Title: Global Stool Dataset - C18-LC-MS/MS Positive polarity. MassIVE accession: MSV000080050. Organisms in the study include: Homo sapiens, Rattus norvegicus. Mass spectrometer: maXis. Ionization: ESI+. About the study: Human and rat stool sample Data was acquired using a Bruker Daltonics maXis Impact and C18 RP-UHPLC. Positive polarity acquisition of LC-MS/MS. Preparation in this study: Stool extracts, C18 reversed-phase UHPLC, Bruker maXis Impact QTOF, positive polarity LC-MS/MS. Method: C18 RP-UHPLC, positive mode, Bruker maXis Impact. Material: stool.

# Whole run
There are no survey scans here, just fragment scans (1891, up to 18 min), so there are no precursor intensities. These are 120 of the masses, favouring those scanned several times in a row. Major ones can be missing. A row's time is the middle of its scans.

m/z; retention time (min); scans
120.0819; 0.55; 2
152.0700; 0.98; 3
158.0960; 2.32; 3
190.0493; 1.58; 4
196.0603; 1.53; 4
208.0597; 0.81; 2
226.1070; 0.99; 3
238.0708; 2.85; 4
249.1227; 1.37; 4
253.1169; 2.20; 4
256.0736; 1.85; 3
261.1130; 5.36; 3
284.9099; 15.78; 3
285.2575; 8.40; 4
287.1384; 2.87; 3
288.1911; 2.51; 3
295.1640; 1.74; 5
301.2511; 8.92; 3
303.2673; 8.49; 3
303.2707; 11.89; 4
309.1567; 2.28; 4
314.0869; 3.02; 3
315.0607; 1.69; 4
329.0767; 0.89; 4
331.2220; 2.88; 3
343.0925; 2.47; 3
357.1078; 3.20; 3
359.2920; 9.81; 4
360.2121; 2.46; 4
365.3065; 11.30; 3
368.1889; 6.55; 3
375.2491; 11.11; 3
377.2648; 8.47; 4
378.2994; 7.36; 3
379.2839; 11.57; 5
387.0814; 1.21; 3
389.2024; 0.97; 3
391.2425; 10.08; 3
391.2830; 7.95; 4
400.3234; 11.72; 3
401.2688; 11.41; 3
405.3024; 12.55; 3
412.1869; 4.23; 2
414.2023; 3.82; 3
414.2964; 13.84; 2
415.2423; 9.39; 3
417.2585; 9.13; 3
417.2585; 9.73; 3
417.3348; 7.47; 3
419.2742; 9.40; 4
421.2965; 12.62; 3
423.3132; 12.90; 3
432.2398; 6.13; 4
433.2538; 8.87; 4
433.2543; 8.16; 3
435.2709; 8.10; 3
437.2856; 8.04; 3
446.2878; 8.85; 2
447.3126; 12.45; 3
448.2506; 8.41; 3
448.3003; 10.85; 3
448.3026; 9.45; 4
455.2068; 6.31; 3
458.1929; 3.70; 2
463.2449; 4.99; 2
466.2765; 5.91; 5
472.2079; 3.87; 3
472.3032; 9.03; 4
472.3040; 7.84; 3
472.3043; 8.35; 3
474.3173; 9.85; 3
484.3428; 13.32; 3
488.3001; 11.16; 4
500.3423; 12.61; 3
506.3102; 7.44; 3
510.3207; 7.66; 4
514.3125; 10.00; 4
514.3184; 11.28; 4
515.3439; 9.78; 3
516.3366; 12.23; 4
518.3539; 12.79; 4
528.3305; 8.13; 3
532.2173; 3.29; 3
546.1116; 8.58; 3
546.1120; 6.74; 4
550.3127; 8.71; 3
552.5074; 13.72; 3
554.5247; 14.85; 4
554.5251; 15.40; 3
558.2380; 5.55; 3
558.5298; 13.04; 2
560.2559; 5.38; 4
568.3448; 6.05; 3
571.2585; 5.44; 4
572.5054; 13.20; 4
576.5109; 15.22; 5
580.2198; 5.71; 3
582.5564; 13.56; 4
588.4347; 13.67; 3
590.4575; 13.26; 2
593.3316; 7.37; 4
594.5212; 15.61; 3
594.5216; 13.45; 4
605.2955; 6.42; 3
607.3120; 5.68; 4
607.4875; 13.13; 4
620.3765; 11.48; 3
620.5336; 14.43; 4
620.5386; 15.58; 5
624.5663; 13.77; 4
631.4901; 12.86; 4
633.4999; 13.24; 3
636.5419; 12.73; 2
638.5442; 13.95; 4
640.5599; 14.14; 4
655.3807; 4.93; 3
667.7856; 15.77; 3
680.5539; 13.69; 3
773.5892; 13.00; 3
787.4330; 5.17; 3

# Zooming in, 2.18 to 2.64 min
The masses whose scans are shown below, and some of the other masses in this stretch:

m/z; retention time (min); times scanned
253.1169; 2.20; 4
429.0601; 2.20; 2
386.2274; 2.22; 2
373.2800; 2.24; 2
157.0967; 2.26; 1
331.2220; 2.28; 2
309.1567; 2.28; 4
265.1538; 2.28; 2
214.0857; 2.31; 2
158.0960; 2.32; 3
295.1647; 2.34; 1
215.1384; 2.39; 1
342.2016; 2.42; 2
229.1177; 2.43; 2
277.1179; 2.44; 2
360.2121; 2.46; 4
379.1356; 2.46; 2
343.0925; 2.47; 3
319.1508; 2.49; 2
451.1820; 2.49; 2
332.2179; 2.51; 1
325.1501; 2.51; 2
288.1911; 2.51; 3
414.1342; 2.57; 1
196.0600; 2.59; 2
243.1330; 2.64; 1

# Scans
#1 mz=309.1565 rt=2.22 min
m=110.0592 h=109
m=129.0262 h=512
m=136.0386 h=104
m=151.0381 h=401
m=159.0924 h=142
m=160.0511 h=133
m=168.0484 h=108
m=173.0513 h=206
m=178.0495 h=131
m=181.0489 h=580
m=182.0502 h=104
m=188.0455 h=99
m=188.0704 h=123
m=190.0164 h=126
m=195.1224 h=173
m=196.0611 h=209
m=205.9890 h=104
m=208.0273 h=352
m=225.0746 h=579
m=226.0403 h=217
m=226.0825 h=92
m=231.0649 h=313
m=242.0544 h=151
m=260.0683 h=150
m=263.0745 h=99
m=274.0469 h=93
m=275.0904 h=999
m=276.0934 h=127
Unknown.

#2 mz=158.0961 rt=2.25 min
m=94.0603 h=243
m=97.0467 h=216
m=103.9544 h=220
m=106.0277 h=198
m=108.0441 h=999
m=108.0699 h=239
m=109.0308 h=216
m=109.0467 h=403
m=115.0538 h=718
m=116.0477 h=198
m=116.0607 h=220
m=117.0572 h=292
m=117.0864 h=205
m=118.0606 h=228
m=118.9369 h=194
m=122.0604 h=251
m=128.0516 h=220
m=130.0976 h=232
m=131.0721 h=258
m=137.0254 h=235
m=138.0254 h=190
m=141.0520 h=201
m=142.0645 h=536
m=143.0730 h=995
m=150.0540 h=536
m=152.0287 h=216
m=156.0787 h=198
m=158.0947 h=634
Likely formula C11H11N ([M+H]+, ion C11H12N+). Some main peaks are unassigned, so the spectrum may be mixed.

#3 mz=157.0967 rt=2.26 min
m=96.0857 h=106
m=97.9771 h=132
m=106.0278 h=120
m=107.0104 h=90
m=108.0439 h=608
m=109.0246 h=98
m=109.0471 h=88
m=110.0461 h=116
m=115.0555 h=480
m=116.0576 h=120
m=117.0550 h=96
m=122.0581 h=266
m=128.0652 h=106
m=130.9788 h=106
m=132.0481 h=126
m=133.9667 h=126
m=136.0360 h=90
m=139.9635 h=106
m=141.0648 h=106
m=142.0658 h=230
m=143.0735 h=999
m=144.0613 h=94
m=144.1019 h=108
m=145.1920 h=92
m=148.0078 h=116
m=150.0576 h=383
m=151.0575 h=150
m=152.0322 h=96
Tentative composition C7H13N2O2+. Some main peaks are unassigned, so the spectrum may be mixed.

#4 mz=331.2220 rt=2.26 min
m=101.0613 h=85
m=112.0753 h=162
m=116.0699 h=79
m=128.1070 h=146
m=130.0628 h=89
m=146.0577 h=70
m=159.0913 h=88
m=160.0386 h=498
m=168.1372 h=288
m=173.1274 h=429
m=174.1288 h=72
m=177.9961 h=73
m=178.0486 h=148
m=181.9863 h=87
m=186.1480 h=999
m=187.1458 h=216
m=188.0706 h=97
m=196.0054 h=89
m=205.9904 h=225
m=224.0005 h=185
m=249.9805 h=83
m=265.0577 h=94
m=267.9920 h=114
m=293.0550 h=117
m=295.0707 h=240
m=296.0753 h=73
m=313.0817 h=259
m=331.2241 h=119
By mass alone: 128.1070 C7H14NO+, 116.0699 C5H10NO2+.

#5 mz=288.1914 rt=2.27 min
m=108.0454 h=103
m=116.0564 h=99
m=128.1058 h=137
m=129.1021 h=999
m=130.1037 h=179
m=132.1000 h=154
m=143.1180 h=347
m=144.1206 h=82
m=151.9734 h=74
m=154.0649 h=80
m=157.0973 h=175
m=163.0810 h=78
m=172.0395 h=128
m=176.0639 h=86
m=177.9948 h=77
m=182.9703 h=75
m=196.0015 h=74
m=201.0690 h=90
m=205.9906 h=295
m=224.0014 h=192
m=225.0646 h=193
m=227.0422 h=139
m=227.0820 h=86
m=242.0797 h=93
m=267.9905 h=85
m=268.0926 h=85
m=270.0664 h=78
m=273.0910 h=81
Likely formula C13H25N3O4 ([M+H]+, ion C13H26N3O4+). Estimated probability 0.83.
Fragment ions: 157.0973 = C7H13N2O2+ | 154.0649 = C11H8N+ | 143.1180 = C7H15N2O+ | 129.1021 = C6H13N2O+ | 128.1058 = C7H14NO+
Candidates for C13H25N3O4 [M+H]+, with the chance of each: 0.10 Gly-Val-Leu, CC(C)CC(NC(=O)C(NC(=O)CN)C(C)C)C(=O)O | 0.07 Val-Gly-Ile, CCC(C)C(NC(=O)CNC(=O)C(N)C(C)C)C(=O)O | 0.07 Gly-Val-Ile, CCC(C)C(NC(=O)C(NC(=O)CN)C(C)C)C(=O)O | 0.76 something else

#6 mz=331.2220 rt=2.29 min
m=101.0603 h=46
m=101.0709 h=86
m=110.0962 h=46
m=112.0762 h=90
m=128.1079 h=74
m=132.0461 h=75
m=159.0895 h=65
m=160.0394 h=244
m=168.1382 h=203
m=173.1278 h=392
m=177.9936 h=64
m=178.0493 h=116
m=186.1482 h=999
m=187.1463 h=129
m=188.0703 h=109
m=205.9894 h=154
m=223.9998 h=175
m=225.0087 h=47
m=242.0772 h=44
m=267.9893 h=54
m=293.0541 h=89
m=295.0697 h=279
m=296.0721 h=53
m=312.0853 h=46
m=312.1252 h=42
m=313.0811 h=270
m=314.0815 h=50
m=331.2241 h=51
By mass alone: 168.1382 C10H18NO+, 112.0762 C6H10NO+, 101.0709 C4H9N2O+. Tentative formulas, best first: C16H31N2O5+, score 0.19.

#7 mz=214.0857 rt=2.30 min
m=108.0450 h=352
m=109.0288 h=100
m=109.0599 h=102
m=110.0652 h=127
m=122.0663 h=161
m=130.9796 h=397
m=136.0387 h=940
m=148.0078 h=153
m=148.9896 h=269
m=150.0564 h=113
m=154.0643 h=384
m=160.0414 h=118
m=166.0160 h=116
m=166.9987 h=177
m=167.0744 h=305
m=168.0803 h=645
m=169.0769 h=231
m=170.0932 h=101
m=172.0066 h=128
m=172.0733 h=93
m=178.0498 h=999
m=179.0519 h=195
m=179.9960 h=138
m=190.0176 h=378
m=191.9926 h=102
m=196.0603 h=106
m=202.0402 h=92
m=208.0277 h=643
The ion is C13H12NO2+. This scan alone may not settle the call. Some main peaks are unassigned, so the spectrum may be mixed.

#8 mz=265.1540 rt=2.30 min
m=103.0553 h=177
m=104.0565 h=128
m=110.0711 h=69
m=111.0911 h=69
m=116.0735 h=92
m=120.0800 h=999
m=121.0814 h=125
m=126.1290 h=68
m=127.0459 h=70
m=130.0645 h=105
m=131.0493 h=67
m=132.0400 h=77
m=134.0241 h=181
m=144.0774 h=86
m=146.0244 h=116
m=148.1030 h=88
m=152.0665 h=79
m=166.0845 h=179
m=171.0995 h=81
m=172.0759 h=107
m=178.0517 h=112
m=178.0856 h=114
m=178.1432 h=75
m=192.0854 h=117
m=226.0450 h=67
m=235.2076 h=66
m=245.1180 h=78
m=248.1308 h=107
Likely formula C14H20N2O3 ([M+H]+, ion C14H21N2O3+). Estimated probability 0.83. Class: Carboxylic acids and derivatives.
Fragment ions: 178.0856 = C10H12NO2+ (loss of C4H9NO) | 172.0759 = C11H10NO+ | 166.0845 = C9H12NO2+ (loss of C5H9NO) | 134.0241 = C7H4NO2+ | 131.0493 = C9H7O+ | 130.0645 = C9H8N+ | 120.0800 = C8H10N+ | 111.0911 = C6H11N2+
Candidates for C14H20N2O3 [M+H]+, with the chance of each: 0.14 2-(5-aminopentanoylamino)-3-phenylpropanoic acid, NCCCCC(=O)NC(Cc1ccccc1)C(=O)O | 0.04 Phenamide, CC(C)(N)CC(=O)NC(Cc1ccccc1)C(=O)O | 0.82 something else

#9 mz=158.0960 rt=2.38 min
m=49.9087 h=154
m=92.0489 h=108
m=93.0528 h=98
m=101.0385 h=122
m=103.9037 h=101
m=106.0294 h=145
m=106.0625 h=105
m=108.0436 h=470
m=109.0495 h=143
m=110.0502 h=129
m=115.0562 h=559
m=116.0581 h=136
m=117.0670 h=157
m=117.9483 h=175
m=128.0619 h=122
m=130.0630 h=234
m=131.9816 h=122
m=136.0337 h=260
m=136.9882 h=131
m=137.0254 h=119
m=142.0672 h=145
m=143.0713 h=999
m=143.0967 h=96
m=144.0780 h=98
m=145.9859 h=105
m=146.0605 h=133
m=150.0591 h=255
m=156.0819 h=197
Likely formula C11H11N ([M+H]+, ion C11H12N+). Some main peaks are unassigned, so the spectrum may be mixed.

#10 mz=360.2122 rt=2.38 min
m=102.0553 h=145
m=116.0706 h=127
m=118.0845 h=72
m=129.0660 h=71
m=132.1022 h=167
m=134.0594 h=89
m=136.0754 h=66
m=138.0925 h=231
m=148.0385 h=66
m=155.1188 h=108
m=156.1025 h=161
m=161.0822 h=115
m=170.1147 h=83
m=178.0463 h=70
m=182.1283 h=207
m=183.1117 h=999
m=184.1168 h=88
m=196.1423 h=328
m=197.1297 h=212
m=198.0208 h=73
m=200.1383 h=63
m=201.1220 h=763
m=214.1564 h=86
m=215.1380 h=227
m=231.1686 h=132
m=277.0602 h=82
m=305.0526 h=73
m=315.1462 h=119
Likely formula C16H29N3O6 ([M+H]+, ion C16H30N3O6+). Estimated probability 0.88.
Fragment ions: 231.1686 = C11H23N2O3+ | 215.1380 = C10H19N2O3+ | 201.1220 = C9H17N2O3+ | 200.1383 = C9H18N3O2+ | 196.1423 = C10H18N3O+ | 183.1117 = C9H15N2O2+ | 182.1283 = C9H16N3O+ | 161.0822 = C10H11NO+• | 148.0385 = C8H6NO2+ | 136.0754 = C8H10NO+ | 134.0594 = C8H8NO+ | 132.1022 = C6H14NO2+ | 129.0660 = C5H9N2O2+ | 116.0706 = C5H10NO2+ | 102.0553 = C4H8NO2+

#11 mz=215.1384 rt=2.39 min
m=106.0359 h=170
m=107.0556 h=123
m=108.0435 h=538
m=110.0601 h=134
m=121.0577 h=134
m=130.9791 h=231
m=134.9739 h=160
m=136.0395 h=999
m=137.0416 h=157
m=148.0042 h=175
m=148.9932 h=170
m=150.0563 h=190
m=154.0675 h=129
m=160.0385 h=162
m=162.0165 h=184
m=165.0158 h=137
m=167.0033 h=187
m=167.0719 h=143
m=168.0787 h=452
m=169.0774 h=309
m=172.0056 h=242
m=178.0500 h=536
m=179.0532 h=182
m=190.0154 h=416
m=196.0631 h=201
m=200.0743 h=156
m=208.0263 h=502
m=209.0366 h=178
Tentative composition C10H19N2O3+. May be an in-source fragment. Some main peaks are unassigned, so the spectrum may be mixed.

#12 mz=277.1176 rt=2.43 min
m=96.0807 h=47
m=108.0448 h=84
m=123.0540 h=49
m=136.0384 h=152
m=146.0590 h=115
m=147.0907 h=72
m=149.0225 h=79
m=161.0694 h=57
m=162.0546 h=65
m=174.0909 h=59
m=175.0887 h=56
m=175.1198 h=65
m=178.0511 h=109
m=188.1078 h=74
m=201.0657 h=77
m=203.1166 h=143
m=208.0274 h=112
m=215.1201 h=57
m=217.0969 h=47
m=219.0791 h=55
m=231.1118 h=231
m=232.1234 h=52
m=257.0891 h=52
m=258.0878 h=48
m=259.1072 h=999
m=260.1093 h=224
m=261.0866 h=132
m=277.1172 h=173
Likely formula C14H16N2O4 ([M+H]+, ion C14H17N2O4+). Estimated probability 0.92.
Fragment ions: 277.1172 = precursor | 261.0866 = C13H13N2O4+ (loss of CH4) | 259.1072 = C14H15N2O3+ (loss of H2O) | 231.1118 = C13H15N2O2+ (loss of CH2O2) | 217.0969 = C12H13N2O2+ (loss of C2H4O2) | 203.1166 = C12H15N2O+ (loss of C2H2O3) | 201.0657 = C11H9N2O2+ (loss of C3H8O2) | 174.0909 = C11H12NO+ | 162.0546 = C9H8NO2+ | 161.0694 = C9H9N2O+ | 149.0225 = C8H5O3+ | 147.0907 = C9H11N2+ | 146.0590 = C9H8NO+ | 136.0384 = C7H6NO2+ | 123.0540 = C6H7N2O+ | 108.0448 = C6H6NO+ | 96.0807 = C6H10N+

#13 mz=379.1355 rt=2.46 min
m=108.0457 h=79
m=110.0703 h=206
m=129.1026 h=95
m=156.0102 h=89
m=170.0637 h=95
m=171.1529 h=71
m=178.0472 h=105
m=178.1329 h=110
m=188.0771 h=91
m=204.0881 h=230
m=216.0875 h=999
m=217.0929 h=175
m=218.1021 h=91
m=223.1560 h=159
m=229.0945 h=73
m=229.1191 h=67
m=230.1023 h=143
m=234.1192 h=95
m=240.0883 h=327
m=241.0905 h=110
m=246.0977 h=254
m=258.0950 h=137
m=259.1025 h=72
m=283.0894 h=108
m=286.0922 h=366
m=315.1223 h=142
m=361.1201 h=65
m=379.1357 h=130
Likely formula C15H18N6O6 ([M+H]+, ion C15H19N6O6+). This scan alone may not settle the call. Estimated probability 0.85.
Fragment ions: 379.1357 = precursor | 286.0922 = C13H12N5O3+ (loss of C2H7NO3) | 259.1025 = C9H15N4O5+ | 258.0950 = C11H16NO6+ | 229.1191 = C11H13N6+ | 216.0875 = C10H10N5O+ | 188.0771 = C5H10N5O3+ | 178.1329 = C10H16N3+ | 129.1026 = C6H13N2O+ | 110.0703 = C5H8N3+
Candidates for C15H18N6O6 [M+H]+, with the chance of each: 0.18 COC(=O)NC(C(=O)O)C(O)Cc1c(C)nc2n(C)c3nc[nH]c3c(=O)n12 (in silico) | 0.82 something else

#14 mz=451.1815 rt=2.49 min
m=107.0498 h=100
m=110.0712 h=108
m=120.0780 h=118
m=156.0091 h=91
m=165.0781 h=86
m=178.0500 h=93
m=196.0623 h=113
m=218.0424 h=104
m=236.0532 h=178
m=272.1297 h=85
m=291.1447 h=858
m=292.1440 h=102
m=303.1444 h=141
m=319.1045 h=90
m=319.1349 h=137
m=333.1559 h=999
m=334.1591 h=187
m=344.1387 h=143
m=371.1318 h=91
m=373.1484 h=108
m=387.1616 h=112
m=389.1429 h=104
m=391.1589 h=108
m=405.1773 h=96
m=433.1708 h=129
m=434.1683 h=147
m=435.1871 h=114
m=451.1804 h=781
Precursor loses H2O to 433.1708, C2H4O2 to 391.1589. Tentative formulas, best first: C20H27N4O8+, score 0.28.

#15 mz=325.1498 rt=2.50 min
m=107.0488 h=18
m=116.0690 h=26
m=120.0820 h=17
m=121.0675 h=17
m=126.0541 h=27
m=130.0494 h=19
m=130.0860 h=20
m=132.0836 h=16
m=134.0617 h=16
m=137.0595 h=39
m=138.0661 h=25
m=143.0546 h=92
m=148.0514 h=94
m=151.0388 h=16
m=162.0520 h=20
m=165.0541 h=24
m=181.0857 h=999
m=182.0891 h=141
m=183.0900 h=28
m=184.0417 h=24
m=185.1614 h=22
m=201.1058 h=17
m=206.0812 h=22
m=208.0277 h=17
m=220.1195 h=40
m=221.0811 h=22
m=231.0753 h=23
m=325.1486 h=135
Tentative composition C14H21N4O5+. Estimated probability 0.81.
Fragment ions: 325.1486 = precursor | 181.0857 = C10H13O3+

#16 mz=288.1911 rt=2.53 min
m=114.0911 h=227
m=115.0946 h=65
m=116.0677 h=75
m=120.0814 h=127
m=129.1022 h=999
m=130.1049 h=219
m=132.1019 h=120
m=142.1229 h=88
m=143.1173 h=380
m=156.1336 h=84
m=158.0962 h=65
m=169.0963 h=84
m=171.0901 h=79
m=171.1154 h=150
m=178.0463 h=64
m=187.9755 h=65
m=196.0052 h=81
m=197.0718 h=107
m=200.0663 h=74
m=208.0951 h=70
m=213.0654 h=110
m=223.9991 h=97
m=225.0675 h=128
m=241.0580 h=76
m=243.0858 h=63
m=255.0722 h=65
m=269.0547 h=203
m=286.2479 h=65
Likely formula C13H25N3O4 ([M+H]+, ion C13H26N3O4+). Estimated probability 0.93.
Fragment ions: 171.0901 = C11H11N2+ | 169.0963 = C8H13N2O2+ | 158.0962 = C11H12N+ | 143.1173 = C7H15N2O+ | 142.1229 = C8H16NO+ | 132.1019 = C6H14NO2+ | 129.1022 = C6H13N2O+ | 114.0911 = C6H12NO+
Candidates for C13H25N3O4 [M+H]+, with the chance of each: 0.13 Val-Gly-Ile, CCC(C)C(NC(=O)CNC(=O)C(N)C(C)C)C(=O)O | 0.07 Gly-Val-Ile, CCC(C)C(NC(=O)C(NC(=O)CN)C(C)C)C(=O)O | 0.05 Gly-Ile-Val, CCC(C)C(NC(=O)CN)C(=O)NC(C(=O)O)C(C)C | 0.04 Gly-Val-Leu, CC(C)CC(NC(=O)C(NC(=O)CN)C(C)C)C(=O)O | 0.71 something else

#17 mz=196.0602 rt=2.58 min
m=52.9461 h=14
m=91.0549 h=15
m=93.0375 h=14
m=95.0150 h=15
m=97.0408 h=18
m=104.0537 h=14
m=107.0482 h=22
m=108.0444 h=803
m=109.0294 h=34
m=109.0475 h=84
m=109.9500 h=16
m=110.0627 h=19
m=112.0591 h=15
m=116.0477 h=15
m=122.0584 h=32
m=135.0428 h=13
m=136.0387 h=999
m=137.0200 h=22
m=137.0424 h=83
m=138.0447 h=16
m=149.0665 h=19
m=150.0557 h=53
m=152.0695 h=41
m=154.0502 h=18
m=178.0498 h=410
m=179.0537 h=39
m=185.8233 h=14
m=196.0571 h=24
C9H9NO4, [M+H]+: N-Acetyl Mesalazine or an isomer (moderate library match). c1(NC(C)=O)ccc(O)c(C(=O)O)c1.
Fragment ions: 178.0498 = C9H8NO3+ (loss of H2O) | 154.0502 = C7H8NO3+ (loss of C2H2O) | 152.0695 = C8H10NO2+ (loss of CO2) | 136.0387 = C7H6NO2+ (loss of C2H4O2) | 108.0444 = C6H6NO+ (loss of C3H4O3)

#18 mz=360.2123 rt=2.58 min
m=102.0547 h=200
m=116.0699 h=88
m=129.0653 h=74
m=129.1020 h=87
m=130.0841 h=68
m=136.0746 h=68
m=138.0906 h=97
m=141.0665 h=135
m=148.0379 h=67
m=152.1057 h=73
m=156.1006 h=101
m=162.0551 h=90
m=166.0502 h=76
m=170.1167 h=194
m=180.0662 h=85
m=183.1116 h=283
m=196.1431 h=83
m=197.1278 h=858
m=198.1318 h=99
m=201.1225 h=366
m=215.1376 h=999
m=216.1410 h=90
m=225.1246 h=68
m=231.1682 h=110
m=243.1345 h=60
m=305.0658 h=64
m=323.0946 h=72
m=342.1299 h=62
Likely formula C16H29N3O6 ([M+H]+, ion C16H30N3O6+). Estimated probability 0.99.
Fragment ions: 231.1682 = C11H23N2O3+ | 215.1376 = C10H19N2O3+ | 201.1225 = C9H17N2O3+ | 197.1278 = C10H17N2O2+ | 196.1431 = C10H18N3O+ | 183.1116 = C9H15N2O2+ | 170.1167 = C9H16NO2+ | 166.0502 = C8H8NO3+ | 162.0551 = C9H8NO2+ | 156.1006 = C8H14NO2+ | 152.1057 = C9H14NO+ | 148.0379 = C8H6NO2+ | 138.0906 = C8H12NO+ | 136.0746 = C8H10NO+ | 129.1020 = C6H13N2O+ | 129.0653 = C5H9N2O2+ | 116.0699 = C5H10NO2+ | 102.0547 = C4H8NO2+
Candidates for C16H29N3O6 [M+H]+, with the chance of each: 0.07 Glu-Leu-Val, CC(C)CC(NC(=O)C(N)CCC(=O)O)C(=O)NC(C(=O)O)C(C)C | 0.04 Glu-Ile-Val, CCC(C)C(NC(=O)C(N)CCC(=O)O)C(=O)NC(C(=O)O)C(C)C | 0.89 something else

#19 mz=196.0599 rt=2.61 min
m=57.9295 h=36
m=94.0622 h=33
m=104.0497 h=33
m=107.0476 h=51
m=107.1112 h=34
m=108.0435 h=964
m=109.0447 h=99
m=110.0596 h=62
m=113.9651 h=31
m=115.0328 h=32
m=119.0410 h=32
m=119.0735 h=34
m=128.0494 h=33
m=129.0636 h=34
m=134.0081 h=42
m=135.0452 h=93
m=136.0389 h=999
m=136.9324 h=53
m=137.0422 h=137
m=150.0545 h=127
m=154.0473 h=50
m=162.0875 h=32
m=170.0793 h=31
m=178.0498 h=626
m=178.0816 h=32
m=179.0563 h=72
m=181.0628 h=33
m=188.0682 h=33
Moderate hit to N-Acetyl Mesalazine, CC(=O)Nc1ccc(O)c(C(=O)O)c1; C9H9NO4 as [M+H]+. The formula is firmer than the structure.
Fragment ions: 178.0498 = C9H8NO3+ (loss of H2O) | 150.0545 = C8H8NO2+ (loss of CH2O2) | 136.0389 = C7H6NO2+ (loss of C2H4O2) | 110.0596 = C6H8NO+ (loss of C3H2O3) | 108.0435 = C6H6NO+ (loss of C3H4O3)

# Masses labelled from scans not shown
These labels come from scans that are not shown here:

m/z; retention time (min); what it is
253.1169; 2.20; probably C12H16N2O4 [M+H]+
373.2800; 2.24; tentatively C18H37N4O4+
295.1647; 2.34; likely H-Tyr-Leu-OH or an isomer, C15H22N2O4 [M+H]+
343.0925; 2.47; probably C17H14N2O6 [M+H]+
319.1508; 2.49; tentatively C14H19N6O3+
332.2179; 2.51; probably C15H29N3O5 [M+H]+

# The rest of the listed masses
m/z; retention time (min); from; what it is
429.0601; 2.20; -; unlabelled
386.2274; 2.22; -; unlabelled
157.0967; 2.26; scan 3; tentatively C7H13N2O2+ (the spectrum may be mixed)
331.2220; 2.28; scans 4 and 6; unlabelled
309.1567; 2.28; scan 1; unlabelled
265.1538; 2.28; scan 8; probably C14H20N2O3 [M+H]+
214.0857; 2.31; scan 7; probably C13H12NO2+ (the spectrum may be mixed)
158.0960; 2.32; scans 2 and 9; probably C11H11N [M+H]+ (the spectrum may be mixed)
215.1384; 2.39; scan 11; tentatively C10H19N2O3+ (the spectrum may be mixed)
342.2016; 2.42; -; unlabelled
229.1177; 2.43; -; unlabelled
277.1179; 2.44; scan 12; probably C14H16N2O4 [M+H]+
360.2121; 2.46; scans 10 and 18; probably C16H29N3O6 [M+H]+
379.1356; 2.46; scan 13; probably C15H18N6O6 [M+H]+
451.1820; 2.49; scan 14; unlabelled
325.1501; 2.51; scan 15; tentatively C14H21N4O5+
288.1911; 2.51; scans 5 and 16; probably C13H25N3O4 [M+H]+
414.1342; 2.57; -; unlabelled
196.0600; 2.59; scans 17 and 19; tentatively N-Acetyl Mesalazine or an isomer, C9H9NO4 [M+H]+
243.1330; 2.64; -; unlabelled